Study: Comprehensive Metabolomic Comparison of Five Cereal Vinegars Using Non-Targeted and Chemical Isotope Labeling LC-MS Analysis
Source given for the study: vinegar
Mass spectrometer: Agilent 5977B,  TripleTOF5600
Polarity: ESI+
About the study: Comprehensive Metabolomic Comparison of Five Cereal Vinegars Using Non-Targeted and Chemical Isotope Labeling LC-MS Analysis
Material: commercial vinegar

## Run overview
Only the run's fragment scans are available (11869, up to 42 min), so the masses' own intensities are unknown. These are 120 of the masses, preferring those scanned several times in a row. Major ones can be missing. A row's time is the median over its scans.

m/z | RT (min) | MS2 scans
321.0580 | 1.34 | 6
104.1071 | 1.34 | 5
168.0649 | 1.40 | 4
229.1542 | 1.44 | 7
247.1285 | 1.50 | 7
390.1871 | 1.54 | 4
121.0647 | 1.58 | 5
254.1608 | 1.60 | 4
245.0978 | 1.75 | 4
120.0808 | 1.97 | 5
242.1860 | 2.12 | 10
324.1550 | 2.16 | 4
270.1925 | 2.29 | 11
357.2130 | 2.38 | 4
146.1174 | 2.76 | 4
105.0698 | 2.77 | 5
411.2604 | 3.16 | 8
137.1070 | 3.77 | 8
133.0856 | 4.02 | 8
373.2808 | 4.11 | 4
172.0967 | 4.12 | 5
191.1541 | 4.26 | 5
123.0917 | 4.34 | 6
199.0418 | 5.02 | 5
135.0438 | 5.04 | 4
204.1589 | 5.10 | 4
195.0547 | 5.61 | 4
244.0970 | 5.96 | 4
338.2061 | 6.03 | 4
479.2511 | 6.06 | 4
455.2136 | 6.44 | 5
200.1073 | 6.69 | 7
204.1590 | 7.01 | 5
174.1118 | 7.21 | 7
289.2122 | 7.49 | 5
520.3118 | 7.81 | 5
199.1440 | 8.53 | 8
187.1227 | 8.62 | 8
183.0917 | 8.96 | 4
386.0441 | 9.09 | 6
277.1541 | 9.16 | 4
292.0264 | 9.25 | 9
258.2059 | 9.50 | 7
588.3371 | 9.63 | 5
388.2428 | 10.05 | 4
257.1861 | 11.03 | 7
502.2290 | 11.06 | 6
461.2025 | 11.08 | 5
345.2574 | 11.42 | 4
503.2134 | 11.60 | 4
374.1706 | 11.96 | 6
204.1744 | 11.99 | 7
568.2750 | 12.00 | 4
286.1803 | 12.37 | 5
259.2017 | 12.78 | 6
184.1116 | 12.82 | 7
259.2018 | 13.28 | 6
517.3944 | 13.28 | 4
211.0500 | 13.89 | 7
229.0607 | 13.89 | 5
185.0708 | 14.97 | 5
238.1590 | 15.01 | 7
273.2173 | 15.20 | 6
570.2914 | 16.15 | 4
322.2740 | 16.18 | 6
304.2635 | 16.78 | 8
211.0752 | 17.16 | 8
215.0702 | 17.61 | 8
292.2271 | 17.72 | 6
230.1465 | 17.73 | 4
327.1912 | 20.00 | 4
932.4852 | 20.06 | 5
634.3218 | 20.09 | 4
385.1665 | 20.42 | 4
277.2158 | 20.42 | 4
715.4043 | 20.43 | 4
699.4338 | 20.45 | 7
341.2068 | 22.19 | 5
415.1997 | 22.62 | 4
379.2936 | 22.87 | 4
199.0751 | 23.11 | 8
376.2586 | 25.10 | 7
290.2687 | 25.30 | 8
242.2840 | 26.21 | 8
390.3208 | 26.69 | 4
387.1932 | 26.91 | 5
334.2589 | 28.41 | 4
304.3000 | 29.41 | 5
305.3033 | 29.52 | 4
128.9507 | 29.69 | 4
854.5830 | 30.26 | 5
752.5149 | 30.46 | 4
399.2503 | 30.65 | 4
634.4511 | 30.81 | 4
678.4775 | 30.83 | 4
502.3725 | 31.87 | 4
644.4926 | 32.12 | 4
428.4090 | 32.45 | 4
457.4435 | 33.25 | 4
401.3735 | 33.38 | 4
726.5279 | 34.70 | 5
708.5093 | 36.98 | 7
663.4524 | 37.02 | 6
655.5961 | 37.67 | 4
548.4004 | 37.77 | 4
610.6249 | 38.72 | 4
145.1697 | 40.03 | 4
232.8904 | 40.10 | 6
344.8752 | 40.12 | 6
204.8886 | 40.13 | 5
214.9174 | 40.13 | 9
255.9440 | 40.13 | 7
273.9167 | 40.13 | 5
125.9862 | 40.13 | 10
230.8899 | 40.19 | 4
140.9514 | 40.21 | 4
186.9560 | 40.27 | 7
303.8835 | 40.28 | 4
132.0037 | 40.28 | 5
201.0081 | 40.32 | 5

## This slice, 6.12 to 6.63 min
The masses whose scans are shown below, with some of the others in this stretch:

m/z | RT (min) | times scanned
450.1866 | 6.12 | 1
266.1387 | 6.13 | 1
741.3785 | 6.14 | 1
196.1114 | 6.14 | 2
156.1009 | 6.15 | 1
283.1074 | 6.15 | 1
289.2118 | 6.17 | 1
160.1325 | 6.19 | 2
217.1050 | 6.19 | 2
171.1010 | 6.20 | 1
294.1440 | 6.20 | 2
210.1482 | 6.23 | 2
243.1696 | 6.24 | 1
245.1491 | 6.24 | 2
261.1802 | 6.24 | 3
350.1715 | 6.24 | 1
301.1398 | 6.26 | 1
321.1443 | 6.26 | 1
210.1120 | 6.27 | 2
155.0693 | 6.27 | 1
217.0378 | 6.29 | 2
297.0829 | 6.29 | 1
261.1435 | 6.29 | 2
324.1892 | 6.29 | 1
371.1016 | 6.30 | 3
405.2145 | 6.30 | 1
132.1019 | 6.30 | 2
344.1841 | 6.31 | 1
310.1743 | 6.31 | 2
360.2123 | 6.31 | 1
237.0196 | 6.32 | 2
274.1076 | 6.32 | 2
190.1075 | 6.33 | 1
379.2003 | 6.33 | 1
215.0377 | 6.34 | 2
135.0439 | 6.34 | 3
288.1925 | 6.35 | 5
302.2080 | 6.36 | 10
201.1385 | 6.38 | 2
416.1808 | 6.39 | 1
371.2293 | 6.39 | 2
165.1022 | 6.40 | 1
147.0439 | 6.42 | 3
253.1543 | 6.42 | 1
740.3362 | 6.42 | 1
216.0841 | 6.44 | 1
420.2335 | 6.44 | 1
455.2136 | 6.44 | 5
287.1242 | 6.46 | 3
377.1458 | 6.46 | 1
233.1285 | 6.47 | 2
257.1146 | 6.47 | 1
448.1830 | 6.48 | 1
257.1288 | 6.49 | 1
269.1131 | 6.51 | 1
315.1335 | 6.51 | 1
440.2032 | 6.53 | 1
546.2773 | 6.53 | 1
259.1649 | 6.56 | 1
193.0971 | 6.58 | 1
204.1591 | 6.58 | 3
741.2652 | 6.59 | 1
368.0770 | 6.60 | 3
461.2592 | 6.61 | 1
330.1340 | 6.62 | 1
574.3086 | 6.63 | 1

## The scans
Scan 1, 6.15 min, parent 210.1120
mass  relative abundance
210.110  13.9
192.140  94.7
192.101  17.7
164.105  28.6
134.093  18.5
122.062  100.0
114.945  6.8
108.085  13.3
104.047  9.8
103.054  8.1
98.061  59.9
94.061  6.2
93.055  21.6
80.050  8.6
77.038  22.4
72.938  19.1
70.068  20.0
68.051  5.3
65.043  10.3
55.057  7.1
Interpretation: The ion is C11H16NO3+. Some main peaks are unassigned, so the spectrum may be mixed.

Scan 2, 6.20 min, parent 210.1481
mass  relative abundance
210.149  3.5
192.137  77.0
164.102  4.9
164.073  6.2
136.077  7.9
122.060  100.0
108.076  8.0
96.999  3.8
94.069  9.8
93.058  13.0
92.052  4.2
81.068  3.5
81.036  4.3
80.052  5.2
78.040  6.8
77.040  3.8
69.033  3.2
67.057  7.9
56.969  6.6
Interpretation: Precursor loses H2O to 192.137. Tentative formulas, best first: C12H20NO2+ 0.95. Top candidate: [M+H]+ of C12H19NO2. Under C12H20NO2+: assigned product ions: 192.137 C12H18NO+, 136.077 C8H10NO+, 122.060 C7H8NO+.

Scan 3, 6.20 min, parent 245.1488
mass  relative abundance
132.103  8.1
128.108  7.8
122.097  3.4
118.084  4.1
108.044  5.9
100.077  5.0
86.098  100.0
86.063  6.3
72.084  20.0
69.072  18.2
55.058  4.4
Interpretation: Ion formula probably C11H21N2O4+. This scan alone may not settle the call. Some main peaks are unassigned, so the spectrum may be mixed.

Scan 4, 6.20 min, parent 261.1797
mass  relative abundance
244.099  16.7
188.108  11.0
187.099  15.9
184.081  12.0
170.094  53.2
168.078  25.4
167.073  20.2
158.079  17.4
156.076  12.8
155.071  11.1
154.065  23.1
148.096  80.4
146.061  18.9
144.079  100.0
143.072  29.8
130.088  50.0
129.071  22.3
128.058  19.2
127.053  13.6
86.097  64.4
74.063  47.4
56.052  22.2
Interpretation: Likely formula C12H24N2O4 ([M+H]+, ion C12H25N2O4+).
Peak assignments:
- 86.097: C5H12N+
- 129.071: C10H9+
- 148.096: C6H14NO3+

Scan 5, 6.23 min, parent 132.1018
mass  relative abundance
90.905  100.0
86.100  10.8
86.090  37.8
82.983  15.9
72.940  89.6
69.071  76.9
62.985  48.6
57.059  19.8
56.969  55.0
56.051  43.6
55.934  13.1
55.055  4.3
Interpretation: The ion is C6H14NO2+. Some main peaks are unassigned, so the spectrum may be mixed.

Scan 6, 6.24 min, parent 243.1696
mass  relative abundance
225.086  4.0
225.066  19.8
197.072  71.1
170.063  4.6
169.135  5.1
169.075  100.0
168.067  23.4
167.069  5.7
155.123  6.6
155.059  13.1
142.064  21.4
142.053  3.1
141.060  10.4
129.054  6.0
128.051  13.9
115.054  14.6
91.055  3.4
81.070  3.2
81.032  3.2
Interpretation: The ion is C12H23N2O3+. This ion alone may not settle the call. Some main peaks are unassigned, so the spectrum may be mixed.

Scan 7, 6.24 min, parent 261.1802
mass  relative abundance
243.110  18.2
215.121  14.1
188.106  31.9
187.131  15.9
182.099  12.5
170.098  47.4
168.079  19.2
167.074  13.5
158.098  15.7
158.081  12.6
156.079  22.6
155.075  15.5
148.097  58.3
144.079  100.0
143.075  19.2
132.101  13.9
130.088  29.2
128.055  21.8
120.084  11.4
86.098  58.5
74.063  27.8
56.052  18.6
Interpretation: Fragments with one fitting formula: 148.097 C6H14NO3+.

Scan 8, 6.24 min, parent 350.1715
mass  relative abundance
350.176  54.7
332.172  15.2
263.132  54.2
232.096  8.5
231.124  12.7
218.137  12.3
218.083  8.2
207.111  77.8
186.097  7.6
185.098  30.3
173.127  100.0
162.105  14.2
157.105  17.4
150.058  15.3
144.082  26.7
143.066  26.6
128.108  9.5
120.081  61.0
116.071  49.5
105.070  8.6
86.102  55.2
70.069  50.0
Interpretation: Ion formula probably C17H24N3O5+.
Ranked candidates for C17H23N3O5 [M+H]+:
- Ser-Phe-Pro, NC(CO)C(=O)NC(Cc1ccccc1)C(=O)N1CCCC1C(=O)O (37%)
- Phe-Ser-Pro, NC(Cc1ccccc1)C(=O)NC(CO)C(=O)N1CCCC1C(=O)O (7%)
- Tyr-Ala-Pro, CC(NC(=O)C(N)Cc1ccc(O)cc1)C(=O)N1CCCC1C(=O)O (3%)
- other (53%)
Peak assignments:
- 105.070: C8H9+
- 116.071: C5H10NO2+
- 120.081: C8H10N+
- 128.108: C7H14NO+
- 173.127: C8H17N2O2+
- 231.124: C11H19O5+
- 232.096: C13H14NO3+

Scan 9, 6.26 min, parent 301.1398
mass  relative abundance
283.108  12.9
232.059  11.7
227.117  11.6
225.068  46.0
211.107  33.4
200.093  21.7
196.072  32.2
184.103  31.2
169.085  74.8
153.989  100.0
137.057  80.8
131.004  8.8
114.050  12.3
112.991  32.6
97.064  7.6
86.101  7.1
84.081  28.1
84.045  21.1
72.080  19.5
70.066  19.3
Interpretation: Fragments with one fitting formula: 84.081 C5H10N+, 84.045 C4H6NO+, 72.080 C4H10N+, 70.066 C4H8N+. Often a marker: 84.081 (lysine or pipecolate immonium), 84.045 (glutamate or glutamine fragment), 70.066 (proline immonium); isomers are possible.

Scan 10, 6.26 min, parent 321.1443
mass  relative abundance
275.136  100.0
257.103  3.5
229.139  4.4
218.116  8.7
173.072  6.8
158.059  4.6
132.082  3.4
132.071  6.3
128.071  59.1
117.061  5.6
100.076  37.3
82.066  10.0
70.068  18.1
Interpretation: Likely formula C16H20N2O5 ([M+H]+, ion C16H21N2O5+).

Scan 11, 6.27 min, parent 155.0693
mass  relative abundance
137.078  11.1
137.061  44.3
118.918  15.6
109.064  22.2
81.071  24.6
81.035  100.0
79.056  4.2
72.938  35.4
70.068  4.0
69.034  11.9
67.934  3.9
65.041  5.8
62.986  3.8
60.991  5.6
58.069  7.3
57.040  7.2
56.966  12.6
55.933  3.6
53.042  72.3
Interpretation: Precursor loses CH2O2 to 109.064. Fragments with one fitting formula: 81.071 C6H9+.

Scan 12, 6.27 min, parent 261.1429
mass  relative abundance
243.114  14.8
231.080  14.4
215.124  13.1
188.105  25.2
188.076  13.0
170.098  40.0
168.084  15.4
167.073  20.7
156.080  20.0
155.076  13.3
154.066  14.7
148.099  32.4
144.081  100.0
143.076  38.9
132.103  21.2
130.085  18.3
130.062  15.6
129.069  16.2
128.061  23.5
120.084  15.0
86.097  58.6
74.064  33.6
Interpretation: Fragments with one fitting formula: 170.098 C12H12N+, 144.081 C10H10N+, 132.103 C6H14NO2+, 86.097 C5H12N+. Often a marker: 86.097 (leucine or isoleucine immonium); isomers are possible. Tentative formulas, best first: C15H21N2S+ 0.20.

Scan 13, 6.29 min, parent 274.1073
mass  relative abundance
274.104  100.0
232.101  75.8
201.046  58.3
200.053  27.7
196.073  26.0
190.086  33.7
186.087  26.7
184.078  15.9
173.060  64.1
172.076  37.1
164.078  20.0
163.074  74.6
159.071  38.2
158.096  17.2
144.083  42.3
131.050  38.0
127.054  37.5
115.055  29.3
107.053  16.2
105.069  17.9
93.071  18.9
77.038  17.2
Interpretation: Fragments with one fitting formula: 158.096 C11H12N+, 127.054 C10H7+, 115.055 C9H7+, 93.071 C7H9+, 77.038 C6H5+.

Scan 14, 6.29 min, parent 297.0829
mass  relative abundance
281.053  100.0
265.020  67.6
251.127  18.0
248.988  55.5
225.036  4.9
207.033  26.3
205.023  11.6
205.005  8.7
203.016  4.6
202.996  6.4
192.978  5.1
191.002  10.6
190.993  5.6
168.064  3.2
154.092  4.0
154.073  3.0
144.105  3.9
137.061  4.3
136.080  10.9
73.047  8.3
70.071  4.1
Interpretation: Reads as siloxane background ion.

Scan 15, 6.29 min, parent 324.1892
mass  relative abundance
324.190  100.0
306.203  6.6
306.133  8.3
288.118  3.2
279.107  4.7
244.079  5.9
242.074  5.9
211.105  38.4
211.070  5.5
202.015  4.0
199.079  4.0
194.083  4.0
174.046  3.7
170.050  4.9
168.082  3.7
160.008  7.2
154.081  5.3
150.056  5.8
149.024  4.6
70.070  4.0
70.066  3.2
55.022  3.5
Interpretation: The ion is C14H27N3NaO4+. This ion alone may not settle the call.

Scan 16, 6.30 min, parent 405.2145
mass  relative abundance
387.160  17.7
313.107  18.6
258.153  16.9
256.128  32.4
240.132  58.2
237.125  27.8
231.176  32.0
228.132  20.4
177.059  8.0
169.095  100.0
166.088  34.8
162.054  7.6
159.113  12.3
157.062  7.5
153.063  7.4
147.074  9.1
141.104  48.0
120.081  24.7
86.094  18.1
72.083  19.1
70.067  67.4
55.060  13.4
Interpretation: Fragments with one fitting formula: 141.104 C7H13N2O+, 120.081 C8H10N+. Often a marker: 120.081 (phenylalanine immonium); isomers are possible.

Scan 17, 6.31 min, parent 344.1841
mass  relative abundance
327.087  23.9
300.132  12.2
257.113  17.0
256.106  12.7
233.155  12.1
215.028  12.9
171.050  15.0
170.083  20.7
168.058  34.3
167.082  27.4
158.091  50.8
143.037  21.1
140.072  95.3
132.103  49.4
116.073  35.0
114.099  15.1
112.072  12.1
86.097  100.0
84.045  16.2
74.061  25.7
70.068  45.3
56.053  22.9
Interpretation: Fragments with one fitting formula: 140.072 C7H10NO2+, 86.097 C5H12N+, 84.045 C4H6NO+, 74.061 C3H8NO+. Often a marker: 86.097 (leucine or isoleucine immonium), 84.045 (glutamate or glutamine fragment); isomers are possible.

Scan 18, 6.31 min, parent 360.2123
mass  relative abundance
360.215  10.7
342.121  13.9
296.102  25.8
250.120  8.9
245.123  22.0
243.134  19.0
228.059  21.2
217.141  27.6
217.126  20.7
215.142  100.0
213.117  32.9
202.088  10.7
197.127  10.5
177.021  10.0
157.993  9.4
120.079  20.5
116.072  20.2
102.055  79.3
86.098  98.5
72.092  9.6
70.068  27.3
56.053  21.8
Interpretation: Ion formula probably C16H30N3O6+.
Ranked candidates for C16H29N3O6 [M+H]+:
- Leu-Glu-Val, CC(C)CC(N)C(=O)NC(CCC(=O)O)C(=O)NC(C(=O)O)C(C)C (13%)
- Glu-Ile-Val, CCC(C)C(NC(=O)C(N)CCC(=O)O)C(=O)NC(C(=O)O)C(C)C (11%)
- Ile-Glu-Val, CCC(C)C(N)C(=O)NC(CCC(=O)O)C(=O)NC(C(=O)O)C(C)C (8%)
- Glu-Leu-Val, CC(C)CC(NC(=O)C(N)CCC(=O)O)C(=O)NC(C(=O)O)C(C)C (5%)
- other (63%)
Peak assignments:
- 86.098: C5H12N+
- 102.055: C4H8NO2+
- 197.127: C10H17N2O2+
- 215.142: C15H19O+
- 243.134: C11H19N2O4+
- 360.215: C16H30N3O6+ (precursor)

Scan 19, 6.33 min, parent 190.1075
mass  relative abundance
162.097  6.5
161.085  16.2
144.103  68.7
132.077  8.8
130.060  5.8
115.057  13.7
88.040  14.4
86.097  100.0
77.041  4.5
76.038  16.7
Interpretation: Precursor loses CH2O2 to 144.103. Fragments with one fitting formula: 88.040 C3H6NO2+, 86.097 C5H12N+, 76.038 C2H6NO2+. Often a marker: 86.097 (leucine or isoleucine immonium); isomers are possible.

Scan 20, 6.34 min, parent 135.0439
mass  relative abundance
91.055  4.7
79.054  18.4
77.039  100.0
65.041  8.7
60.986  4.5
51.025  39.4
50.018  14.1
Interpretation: The ion is C8H7O2+.
Peak assignments:
- 77.039: C6H5+
- 79.054: C6H7+
- 91.055: C7H7+

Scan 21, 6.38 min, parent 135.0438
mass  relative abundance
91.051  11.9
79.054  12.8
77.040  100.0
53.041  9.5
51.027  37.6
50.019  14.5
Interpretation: Ion formula probably C8H7O2+. Possibly formed in the source. Some main peaks are unassigned, so the spectrum may be mixed.

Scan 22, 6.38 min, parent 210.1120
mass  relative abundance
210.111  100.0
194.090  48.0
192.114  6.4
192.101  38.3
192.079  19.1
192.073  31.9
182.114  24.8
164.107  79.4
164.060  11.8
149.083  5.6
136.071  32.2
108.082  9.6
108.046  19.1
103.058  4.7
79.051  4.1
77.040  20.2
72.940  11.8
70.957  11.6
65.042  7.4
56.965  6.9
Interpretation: Likely formula C11H15NO3 ([M+H]+, ion C11H16NO3+).

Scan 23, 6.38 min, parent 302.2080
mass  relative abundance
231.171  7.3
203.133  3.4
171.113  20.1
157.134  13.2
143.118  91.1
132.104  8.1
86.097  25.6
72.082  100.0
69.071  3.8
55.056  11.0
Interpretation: Likely formula C14H27N3O4 ([M+H]+, ion C14H28N3O4+).
Ranked candidates for C14H27N3O4 [M+H]+:
- Ala-Val-Ile, CCC(C)C(NC(=O)C(NC(=O)C(C)N)C(C)C)C(=O)O (11%)
- Ala-Val-Leu, CC(C)CC(NC(=O)C(NC(=O)C(C)N)C(C)C)C(=O)O (11%)
- other (78%)
Peak assignments:
- 86.097: C5H12N+
- 143.118: C7H15N2O+
- 157.134: C8H17N2O+
- 171.113: C8H15N2O2+
- 231.171: C11H23N2O3+

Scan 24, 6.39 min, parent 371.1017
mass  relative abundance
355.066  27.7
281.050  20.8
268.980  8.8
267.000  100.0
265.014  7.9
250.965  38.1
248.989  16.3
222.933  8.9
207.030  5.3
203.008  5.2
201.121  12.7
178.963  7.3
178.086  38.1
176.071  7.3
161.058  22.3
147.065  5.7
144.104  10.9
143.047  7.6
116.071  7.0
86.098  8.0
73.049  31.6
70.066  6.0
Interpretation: Reads as siloxane background ion.

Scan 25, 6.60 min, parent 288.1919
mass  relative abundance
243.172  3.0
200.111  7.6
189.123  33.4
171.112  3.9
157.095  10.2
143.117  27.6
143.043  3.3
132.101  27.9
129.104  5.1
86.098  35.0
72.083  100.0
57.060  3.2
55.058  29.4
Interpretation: Ion formula probably C13H26N3O4+. This scan alone may not settle the call. Some main peaks are unassigned, so the spectrum may be mixed.

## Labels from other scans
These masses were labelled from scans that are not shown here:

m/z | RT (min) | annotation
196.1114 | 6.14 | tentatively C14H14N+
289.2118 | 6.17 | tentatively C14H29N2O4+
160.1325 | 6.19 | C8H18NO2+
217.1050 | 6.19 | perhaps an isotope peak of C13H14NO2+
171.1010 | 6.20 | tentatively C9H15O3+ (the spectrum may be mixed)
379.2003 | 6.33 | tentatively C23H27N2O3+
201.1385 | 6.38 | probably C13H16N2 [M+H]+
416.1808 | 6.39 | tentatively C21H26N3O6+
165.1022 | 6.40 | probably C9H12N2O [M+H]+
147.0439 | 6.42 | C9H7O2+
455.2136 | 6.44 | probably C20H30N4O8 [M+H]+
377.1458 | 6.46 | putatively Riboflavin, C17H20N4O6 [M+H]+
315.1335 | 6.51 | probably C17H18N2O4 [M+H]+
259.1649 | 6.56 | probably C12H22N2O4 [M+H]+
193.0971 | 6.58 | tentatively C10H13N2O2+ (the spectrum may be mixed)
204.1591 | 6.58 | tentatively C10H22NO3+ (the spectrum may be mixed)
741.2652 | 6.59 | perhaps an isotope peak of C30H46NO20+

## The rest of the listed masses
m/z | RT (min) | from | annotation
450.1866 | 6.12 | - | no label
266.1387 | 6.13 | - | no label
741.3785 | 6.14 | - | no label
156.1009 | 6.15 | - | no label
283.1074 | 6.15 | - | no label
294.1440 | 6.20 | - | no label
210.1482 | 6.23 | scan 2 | no label
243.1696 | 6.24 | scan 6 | probably C12H23N2O3+ (the spectrum may be mixed)
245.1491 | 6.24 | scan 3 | tentatively C11H21N2O4+ (the spectrum may be mixed)
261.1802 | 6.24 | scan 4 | probably C12H24N2O4 [M+H]+
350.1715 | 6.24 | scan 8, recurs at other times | tentatively C17H24N3O5+ (perhaps background, or a peak's tail)
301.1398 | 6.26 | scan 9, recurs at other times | no label (perhaps background, or a peak's tail)
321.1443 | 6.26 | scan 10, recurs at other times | probably C16H20N2O5 [M+H]+ (perhaps background, or a peak's tail)
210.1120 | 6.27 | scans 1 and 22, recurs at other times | probably C11H15NO3 [M+H]+ (perhaps background, or a peak's tail)
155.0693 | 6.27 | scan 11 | no label
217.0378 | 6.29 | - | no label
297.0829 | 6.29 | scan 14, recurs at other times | probably a siloxane background ion (perhaps background, or a peak's tail)
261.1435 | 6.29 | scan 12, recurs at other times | no label (perhaps background, or a peak's tail)
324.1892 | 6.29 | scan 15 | probably C14H27N3NaO4+
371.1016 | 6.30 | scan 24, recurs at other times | probably a siloxane background ion (perhaps background, or a peak's tail)
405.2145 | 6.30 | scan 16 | no label
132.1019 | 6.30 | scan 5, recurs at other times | probably C6H14NO2+ (the spectrum may be mixed) (perhaps background, or a peak's tail)
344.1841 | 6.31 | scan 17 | no label
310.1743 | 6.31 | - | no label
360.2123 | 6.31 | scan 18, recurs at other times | tentatively C16H30N3O6+ (perhaps background, or a peak's tail)
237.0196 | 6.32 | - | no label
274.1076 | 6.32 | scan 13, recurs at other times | no label (perhaps background, or a peak's tail)
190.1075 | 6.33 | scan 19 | no label
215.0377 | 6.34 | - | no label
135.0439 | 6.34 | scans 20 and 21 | C8H7O2+
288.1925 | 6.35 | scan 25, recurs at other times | tentatively C13H26N3O4+ (the spectrum may be mixed) (perhaps background, or a peak's tail)
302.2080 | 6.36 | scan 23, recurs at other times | probably C14H27N3O4 [M+H]+ (perhaps background, or a peak's tail)
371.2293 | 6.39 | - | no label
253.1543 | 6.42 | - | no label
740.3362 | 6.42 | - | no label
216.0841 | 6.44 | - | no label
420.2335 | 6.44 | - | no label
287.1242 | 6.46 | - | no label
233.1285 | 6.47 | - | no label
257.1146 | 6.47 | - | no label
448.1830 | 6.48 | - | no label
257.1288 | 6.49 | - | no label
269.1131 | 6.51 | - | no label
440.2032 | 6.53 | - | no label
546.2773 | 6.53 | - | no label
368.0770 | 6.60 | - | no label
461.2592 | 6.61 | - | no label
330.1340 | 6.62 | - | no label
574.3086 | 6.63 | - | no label